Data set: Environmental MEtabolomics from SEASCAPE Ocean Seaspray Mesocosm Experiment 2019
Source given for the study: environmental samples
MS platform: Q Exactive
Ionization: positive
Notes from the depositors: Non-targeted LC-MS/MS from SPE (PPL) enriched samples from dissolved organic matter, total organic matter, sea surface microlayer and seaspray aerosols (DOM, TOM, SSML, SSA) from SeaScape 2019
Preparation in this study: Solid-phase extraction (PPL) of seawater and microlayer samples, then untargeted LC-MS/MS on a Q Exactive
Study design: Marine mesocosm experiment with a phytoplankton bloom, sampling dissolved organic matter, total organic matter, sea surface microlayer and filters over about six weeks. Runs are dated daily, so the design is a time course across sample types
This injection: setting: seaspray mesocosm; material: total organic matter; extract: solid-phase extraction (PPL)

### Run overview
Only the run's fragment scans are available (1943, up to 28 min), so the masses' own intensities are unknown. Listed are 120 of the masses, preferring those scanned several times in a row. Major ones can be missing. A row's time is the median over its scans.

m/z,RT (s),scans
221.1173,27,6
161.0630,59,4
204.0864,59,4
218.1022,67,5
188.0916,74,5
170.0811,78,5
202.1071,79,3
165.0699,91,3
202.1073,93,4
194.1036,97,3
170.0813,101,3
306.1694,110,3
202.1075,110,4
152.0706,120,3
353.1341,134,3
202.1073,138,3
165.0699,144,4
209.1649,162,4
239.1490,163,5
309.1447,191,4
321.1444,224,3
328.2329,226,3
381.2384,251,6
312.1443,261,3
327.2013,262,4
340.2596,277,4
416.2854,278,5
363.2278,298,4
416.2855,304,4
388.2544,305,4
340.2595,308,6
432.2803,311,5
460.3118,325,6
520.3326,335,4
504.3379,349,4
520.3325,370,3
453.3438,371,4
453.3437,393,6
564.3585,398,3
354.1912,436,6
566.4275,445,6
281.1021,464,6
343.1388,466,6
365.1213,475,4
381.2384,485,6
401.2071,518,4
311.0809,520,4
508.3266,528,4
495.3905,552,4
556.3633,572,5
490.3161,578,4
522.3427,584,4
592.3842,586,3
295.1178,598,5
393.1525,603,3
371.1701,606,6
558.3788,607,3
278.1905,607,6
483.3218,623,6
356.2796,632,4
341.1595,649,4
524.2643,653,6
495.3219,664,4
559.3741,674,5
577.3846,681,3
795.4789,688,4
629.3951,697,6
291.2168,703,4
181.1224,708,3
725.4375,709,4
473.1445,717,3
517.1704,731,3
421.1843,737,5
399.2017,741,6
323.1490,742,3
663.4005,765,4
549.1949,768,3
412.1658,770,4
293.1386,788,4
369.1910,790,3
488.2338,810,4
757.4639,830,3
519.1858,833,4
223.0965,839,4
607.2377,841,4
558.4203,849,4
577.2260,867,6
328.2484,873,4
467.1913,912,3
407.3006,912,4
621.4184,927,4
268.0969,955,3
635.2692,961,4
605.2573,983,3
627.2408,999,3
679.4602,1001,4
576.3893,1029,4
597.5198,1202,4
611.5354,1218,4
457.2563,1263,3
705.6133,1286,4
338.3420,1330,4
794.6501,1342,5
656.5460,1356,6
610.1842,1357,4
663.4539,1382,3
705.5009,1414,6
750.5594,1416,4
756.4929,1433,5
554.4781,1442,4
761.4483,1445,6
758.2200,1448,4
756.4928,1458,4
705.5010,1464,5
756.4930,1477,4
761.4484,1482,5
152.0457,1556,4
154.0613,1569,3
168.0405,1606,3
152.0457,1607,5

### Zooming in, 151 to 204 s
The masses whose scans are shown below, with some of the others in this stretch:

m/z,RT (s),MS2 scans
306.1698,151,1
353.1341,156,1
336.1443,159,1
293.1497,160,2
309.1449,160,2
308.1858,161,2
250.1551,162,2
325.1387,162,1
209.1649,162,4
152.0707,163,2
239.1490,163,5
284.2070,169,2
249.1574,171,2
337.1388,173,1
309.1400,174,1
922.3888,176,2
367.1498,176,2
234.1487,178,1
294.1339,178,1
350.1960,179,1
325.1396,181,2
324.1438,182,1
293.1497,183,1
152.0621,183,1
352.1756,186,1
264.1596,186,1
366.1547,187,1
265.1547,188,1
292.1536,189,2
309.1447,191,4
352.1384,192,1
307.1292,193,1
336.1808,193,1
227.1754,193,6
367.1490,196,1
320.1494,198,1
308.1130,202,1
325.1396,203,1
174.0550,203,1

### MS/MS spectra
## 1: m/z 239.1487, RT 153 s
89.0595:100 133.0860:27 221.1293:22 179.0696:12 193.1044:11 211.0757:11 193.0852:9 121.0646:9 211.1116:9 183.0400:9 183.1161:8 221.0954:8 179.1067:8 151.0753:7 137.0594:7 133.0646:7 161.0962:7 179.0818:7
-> Fragments with one fitting formula: 133.0860 C6H13O3+, 89.0595 C4H9O2+. Formula candidates: C10H23O6+ 0.32. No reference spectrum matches.

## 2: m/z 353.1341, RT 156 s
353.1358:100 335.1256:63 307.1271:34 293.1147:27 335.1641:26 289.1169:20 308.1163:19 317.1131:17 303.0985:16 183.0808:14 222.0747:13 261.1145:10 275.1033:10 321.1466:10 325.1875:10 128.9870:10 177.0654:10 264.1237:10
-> Tentative composition C16H21N2O7+. This scan alone may not settle the call.

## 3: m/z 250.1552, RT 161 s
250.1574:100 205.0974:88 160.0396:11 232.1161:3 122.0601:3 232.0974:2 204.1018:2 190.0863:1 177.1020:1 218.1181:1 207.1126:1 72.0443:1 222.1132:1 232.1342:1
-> Precursor loses C2H7N to 205.0974. Formula candidates: C13H20N3O2+ 0.47. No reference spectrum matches.

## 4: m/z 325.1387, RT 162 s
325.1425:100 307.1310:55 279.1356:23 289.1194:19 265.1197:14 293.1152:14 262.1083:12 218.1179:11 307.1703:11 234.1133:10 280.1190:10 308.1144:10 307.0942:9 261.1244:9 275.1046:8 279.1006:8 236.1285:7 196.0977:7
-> No confident formula. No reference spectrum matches.

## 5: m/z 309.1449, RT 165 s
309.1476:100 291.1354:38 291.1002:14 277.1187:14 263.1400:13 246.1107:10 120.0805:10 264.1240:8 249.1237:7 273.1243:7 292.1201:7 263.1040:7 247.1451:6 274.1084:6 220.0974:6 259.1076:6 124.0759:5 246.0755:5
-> Precursor loses H2O to 291.1354, CH4O to 277.1187, CH3NO to 264.1240, CH2O2 to 263.1400. Fragments with one fitting formula: 124.0759 C7H10NO+, 120.0805 C8H10N+. No confident formula. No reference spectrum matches.

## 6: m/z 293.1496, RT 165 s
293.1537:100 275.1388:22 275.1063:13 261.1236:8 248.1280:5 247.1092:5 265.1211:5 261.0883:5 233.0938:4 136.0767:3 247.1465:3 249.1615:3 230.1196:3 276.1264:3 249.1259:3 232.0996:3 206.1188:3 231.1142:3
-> Precursor loses H2O to 275.1388, CH4O to 261.1236, CH3NO to 248.1280. No confident formula. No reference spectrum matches.

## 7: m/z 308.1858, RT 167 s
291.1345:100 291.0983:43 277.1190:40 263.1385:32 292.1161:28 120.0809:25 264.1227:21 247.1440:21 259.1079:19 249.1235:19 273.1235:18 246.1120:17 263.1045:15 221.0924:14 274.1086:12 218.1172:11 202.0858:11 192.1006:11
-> Reads as metal adduct ion.

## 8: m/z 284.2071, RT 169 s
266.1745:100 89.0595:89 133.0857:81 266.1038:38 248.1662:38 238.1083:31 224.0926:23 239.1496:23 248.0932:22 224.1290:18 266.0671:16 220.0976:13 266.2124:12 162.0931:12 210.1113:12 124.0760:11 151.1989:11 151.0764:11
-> Ion formula C12H30NO6+; adduct and structure open. This scan alone may not settle the call.

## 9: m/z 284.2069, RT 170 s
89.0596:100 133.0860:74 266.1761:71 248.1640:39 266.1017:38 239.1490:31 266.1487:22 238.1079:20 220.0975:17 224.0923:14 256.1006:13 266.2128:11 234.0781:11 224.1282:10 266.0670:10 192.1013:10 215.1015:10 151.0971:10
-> Ion formula C12H30NO6+; adduct and structure open. This scan alone may not settle the call.

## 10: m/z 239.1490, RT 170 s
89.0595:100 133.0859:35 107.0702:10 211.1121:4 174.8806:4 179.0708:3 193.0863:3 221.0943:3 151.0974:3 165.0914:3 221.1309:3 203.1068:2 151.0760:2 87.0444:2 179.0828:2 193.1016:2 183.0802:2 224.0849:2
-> Likely pentaethylene glycol, OCCOCCOCCOCCOCCO (C10H22O6, [M+H]+). Class: Organooxygen compounds.
Peak assignments: m/z 89.0595 C4H9O2+ (*CCOCCO); m/z 107.0702 C4H11O3+ (*OCCOCCO); m/z 133.0859 C6H13O3+ (*CCOCCOCCO)
Candidates for C10H22O6 [M+H]+, with the chance of each: pentaethylene glycol, OCCOCCOCCOCCOCCO (87%); other (13%)

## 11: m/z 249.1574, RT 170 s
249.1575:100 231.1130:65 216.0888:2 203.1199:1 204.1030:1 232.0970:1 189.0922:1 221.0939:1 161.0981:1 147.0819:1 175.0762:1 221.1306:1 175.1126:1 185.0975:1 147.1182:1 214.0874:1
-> Ion formula C12H22N2NaO2+; adduct and structure open. Another ion of the same compound would help confirm this.

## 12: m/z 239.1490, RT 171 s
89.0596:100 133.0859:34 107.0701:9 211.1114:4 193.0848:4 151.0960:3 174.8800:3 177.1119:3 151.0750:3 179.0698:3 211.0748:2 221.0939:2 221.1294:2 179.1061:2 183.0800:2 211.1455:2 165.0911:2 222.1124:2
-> Likely pentaethylene glycol, OCCOCCOCCOCCOCCO (C10H22O6, [M+H]+). Class: Organooxygen compounds.
Peak assignments: m/z 89.0596 C4H9O2+ (*CCOCCO); m/z 107.0701 C4H11O3+ (*OCCOCCO); m/z 133.0859 C6H13O3+ (*CCOCCOCCO)
Candidates for C10H22O6 [M+H]+, with the chance of each: pentaethylene glycol, OCCOCCOCCOCCOCCO (87%); other (13%)

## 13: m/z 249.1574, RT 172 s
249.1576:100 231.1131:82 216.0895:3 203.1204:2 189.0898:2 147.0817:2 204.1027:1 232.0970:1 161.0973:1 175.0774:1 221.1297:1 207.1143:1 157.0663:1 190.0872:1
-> Ion formula C12H22N2NaO2+; adduct and structure open. Another ion of the same compound would help confirm this.

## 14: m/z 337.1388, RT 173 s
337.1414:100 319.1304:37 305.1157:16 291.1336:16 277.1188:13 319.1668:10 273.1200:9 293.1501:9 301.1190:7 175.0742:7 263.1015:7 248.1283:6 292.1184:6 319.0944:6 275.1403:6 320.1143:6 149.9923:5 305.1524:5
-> Tentative composition C16H21N2O6+.

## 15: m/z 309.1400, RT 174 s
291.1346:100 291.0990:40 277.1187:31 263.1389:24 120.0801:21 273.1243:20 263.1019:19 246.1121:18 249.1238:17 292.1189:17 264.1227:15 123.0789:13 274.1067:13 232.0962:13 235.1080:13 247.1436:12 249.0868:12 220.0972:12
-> Likely calcium adduct ion: CaC12H29O4S+.

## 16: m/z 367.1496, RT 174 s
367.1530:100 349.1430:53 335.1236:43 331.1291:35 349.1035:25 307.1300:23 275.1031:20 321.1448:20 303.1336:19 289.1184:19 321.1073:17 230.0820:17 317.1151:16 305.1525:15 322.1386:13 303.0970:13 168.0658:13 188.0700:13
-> Precursor loses CH4O to 335.1236, 2 H2O to 331.1291, CH2O2 to 321.1448, CH2O2 + H2O to 303.1336. Fragments with one fitting formula: 168.0658 C8H10NO3+. No confident formula. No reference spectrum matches.

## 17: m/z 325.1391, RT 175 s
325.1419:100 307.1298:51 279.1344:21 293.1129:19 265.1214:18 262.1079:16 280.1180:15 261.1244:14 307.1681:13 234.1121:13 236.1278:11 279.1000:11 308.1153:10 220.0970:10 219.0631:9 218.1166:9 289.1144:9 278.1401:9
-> Precursor loses CH4O to 293.1129, CH3NO to 280.1180, CH2O2 to 279.1344. Formula candidates: C15H21N2O6+ 0.91. The first would be C15H20N2O6 as [M+H]+. Assuming C15H21N2O6+: fragments: 307.1298 C15H19N2O5+, 293.1129 C14H17N2O5+, 280.1180 C14H18NO5+, 279.1344 C14H19N2O4+, 262.1079 C14H16NO4+, 236.1278 C13H18NO3+, 234.1121 C13H16NO3+, 220.0970 C12H14NO3+, 218.1166 C13H16NO2+. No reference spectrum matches.

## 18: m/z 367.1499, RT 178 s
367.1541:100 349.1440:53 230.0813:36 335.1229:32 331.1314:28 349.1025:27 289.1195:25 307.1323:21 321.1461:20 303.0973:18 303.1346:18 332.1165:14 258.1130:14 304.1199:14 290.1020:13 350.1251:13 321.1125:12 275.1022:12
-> Precursor loses CH4O to 335.1229, CH2O2 + H2O to 303.1346. No confident formula. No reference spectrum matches.

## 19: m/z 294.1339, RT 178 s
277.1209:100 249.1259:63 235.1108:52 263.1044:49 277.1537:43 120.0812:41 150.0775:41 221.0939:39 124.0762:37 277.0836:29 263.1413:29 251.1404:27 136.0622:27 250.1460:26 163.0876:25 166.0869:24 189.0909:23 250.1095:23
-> Tentative composition C15H20NO5+. Some main peaks are unassigned, so the spectrum may be mixed.

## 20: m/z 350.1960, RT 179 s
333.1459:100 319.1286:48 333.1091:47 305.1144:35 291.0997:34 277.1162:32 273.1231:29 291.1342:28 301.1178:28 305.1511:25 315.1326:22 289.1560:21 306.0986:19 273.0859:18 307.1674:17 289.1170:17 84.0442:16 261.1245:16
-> Fragments with one fitting formula: 84.0442 C4H6NO+. No confident formula. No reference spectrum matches.

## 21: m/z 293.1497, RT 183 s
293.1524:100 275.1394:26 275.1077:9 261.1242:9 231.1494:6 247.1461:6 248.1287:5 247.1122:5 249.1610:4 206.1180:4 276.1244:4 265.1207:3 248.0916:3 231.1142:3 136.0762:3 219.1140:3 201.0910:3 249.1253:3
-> Precursor loses H2O to 275.1394, CH4O to 261.1242, CO2 to 249.1610, CH3NO to 248.1287. Fragments with one fitting formula: 136.0762 C8H10NO+. No confident formula. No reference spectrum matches.

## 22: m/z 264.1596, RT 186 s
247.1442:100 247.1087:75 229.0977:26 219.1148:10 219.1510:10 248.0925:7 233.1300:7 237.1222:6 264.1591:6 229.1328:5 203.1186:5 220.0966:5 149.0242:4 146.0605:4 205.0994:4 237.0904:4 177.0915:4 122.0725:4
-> Likely calcium adduct ion: CaC9H26N3O3+.

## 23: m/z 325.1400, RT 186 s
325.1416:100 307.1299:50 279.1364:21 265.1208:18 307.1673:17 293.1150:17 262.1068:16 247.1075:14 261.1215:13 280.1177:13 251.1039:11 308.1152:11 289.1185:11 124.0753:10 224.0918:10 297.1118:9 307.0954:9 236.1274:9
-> Precursor loses H2O to 307.1299, 2 H2O to 289.1185, CH3NO to 280.1177. Fragments with one fitting formula: 124.0753 C7H10NO+. No confident formula. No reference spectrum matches.

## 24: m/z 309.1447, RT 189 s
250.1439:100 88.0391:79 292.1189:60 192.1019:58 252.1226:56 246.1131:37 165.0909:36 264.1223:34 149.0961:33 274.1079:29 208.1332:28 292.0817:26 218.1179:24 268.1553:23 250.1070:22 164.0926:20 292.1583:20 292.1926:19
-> Ion formula C15H21N2O5+; adduct and structure open.
Peak assignments: m/z 88.0391 C3H6NO2+; m/z 149.0961 C10H13O+; m/z 164.0926 C6H14NO4+; m/z 165.0909 C10H13O2+; m/z 192.1019 C11H14NO2+; m/z 208.1332 C12H18NO2+; m/z 218.1179 C13H16NO2+ (C2H5NO3 lost); m/z 246.1131 C14H16NO3+ (CH5NO2 lost); m/z 250.1070 C13H16NO4+ (C2H5NO lost); m/z 250.1439 C14H20NO3+ (CHNO2 lost); m/z 252.1226 C13H18NO4+ (C2H3NO lost); m/z 264.1223 C14H18NO4+ (CH3NO lost); m/z 274.1079 C15H16NO4+ (H2O + NH3 lost); m/z 292.1189 C15H18NO5+ (NH3 lost)

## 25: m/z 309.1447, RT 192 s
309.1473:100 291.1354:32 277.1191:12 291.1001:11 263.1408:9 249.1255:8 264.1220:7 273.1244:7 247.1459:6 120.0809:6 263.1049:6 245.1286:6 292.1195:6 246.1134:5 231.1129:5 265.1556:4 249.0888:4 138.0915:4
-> Precursor loses CH4O to 277.1191, 2 H2O to 273.1244, CO2 to 265.1556, CH2O2 + H2O to 245.1286. Fragments with one fitting formula: 138.0915 C8H12NO+, 120.0809 C8H10N+. No confident formula. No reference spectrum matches.

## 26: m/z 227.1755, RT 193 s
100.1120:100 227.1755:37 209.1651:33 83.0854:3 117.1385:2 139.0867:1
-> Ion formula C12H23N2O2+; adduct and structure open.
Peak assignments: m/z 100.1120 C6H14N+; m/z 209.1651 C12H21N2O+ (H2O lost); m/z 227.1755 precursor

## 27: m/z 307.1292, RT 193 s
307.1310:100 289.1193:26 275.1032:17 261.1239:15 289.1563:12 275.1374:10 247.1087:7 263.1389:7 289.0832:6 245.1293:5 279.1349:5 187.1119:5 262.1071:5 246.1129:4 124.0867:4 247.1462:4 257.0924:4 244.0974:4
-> Precursor loses H2O to 289.1193, CH4O to 275.1032, CH2O2 to 261.1239, C2H4O2 to 247.1087. Fragments with one fitting formula: 124.0867 C6H10N3+. No confident formula. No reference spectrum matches.

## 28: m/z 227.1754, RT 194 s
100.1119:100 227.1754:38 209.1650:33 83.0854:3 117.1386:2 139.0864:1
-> Ion formula C12H23N2O2+; adduct and structure open.
Peak assignments: m/z 100.1119 C6H14N+; m/z 209.1650 C12H21N2O+ (H2O lost); m/z 227.1754 precursor

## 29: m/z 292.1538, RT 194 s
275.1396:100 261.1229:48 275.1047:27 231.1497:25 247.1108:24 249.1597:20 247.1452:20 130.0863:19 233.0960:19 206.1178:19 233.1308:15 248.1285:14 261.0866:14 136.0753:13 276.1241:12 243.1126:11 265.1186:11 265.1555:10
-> Likely calcium adduct ion: CaC11H25N4ONa+.

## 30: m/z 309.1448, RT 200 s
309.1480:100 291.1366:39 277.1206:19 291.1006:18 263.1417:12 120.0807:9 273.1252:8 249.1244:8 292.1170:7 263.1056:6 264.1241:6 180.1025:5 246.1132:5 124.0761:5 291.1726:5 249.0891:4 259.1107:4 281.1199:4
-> Precursor loses CH3NO to 264.1241, C2H4O2 to 249.1244, C5H7NO3 to 180.1025. Fragments with one fitting formula: 124.0761 C7H10NO+, 120.0807 C8H10N+. No confident formula. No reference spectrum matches.

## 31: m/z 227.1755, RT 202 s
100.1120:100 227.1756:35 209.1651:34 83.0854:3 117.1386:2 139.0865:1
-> Ion formula C12H23N2O2+; adduct and structure open.
Peak assignments: m/z 100.1120 C6H14N+; m/z 209.1651 C12H21N2O+ (H2O lost); m/z 227.1756 precursor

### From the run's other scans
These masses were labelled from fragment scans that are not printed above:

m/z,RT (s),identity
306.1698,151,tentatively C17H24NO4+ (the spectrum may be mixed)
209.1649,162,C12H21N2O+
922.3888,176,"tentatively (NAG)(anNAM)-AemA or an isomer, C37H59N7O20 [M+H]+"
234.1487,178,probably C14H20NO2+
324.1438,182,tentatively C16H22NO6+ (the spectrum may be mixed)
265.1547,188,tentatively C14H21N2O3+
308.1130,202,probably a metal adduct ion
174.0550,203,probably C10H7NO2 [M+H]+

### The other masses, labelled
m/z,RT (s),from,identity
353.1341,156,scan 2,tentatively C16H21N2O7+
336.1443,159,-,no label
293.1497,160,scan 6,no label
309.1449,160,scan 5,no label
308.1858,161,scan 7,probably a metal adduct ion
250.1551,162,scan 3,no label
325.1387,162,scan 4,no label
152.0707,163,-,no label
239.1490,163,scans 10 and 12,"likely pentaethylene glycol, C10H22O6 [M+H]+, usually a lab contaminant"
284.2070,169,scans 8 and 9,"probably C12H30NO6+, in a PEG-type series, so probably a contaminant"
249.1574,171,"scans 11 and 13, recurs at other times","probably C12H22N2NaO2+ (perhaps background, or a peak's tail)"
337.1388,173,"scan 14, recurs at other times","tentatively C16H21N2O6+ (perhaps background, or a peak's tail)"
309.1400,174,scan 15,probably a calcium adduct ion
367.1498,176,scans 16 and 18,no label
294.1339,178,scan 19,tentatively C15H20NO5+ (the spectrum may be mixed)
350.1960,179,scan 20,no label
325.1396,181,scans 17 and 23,no label
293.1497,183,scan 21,no label
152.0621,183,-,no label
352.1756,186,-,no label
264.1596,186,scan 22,probably a calcium adduct ion
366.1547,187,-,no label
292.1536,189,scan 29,probably a calcium adduct ion
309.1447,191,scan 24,C15H21N2O5+
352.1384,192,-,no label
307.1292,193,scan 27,no label
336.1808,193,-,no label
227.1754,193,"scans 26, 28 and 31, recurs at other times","C12H23N2O2+ (perhaps background, or a peak's tail)"
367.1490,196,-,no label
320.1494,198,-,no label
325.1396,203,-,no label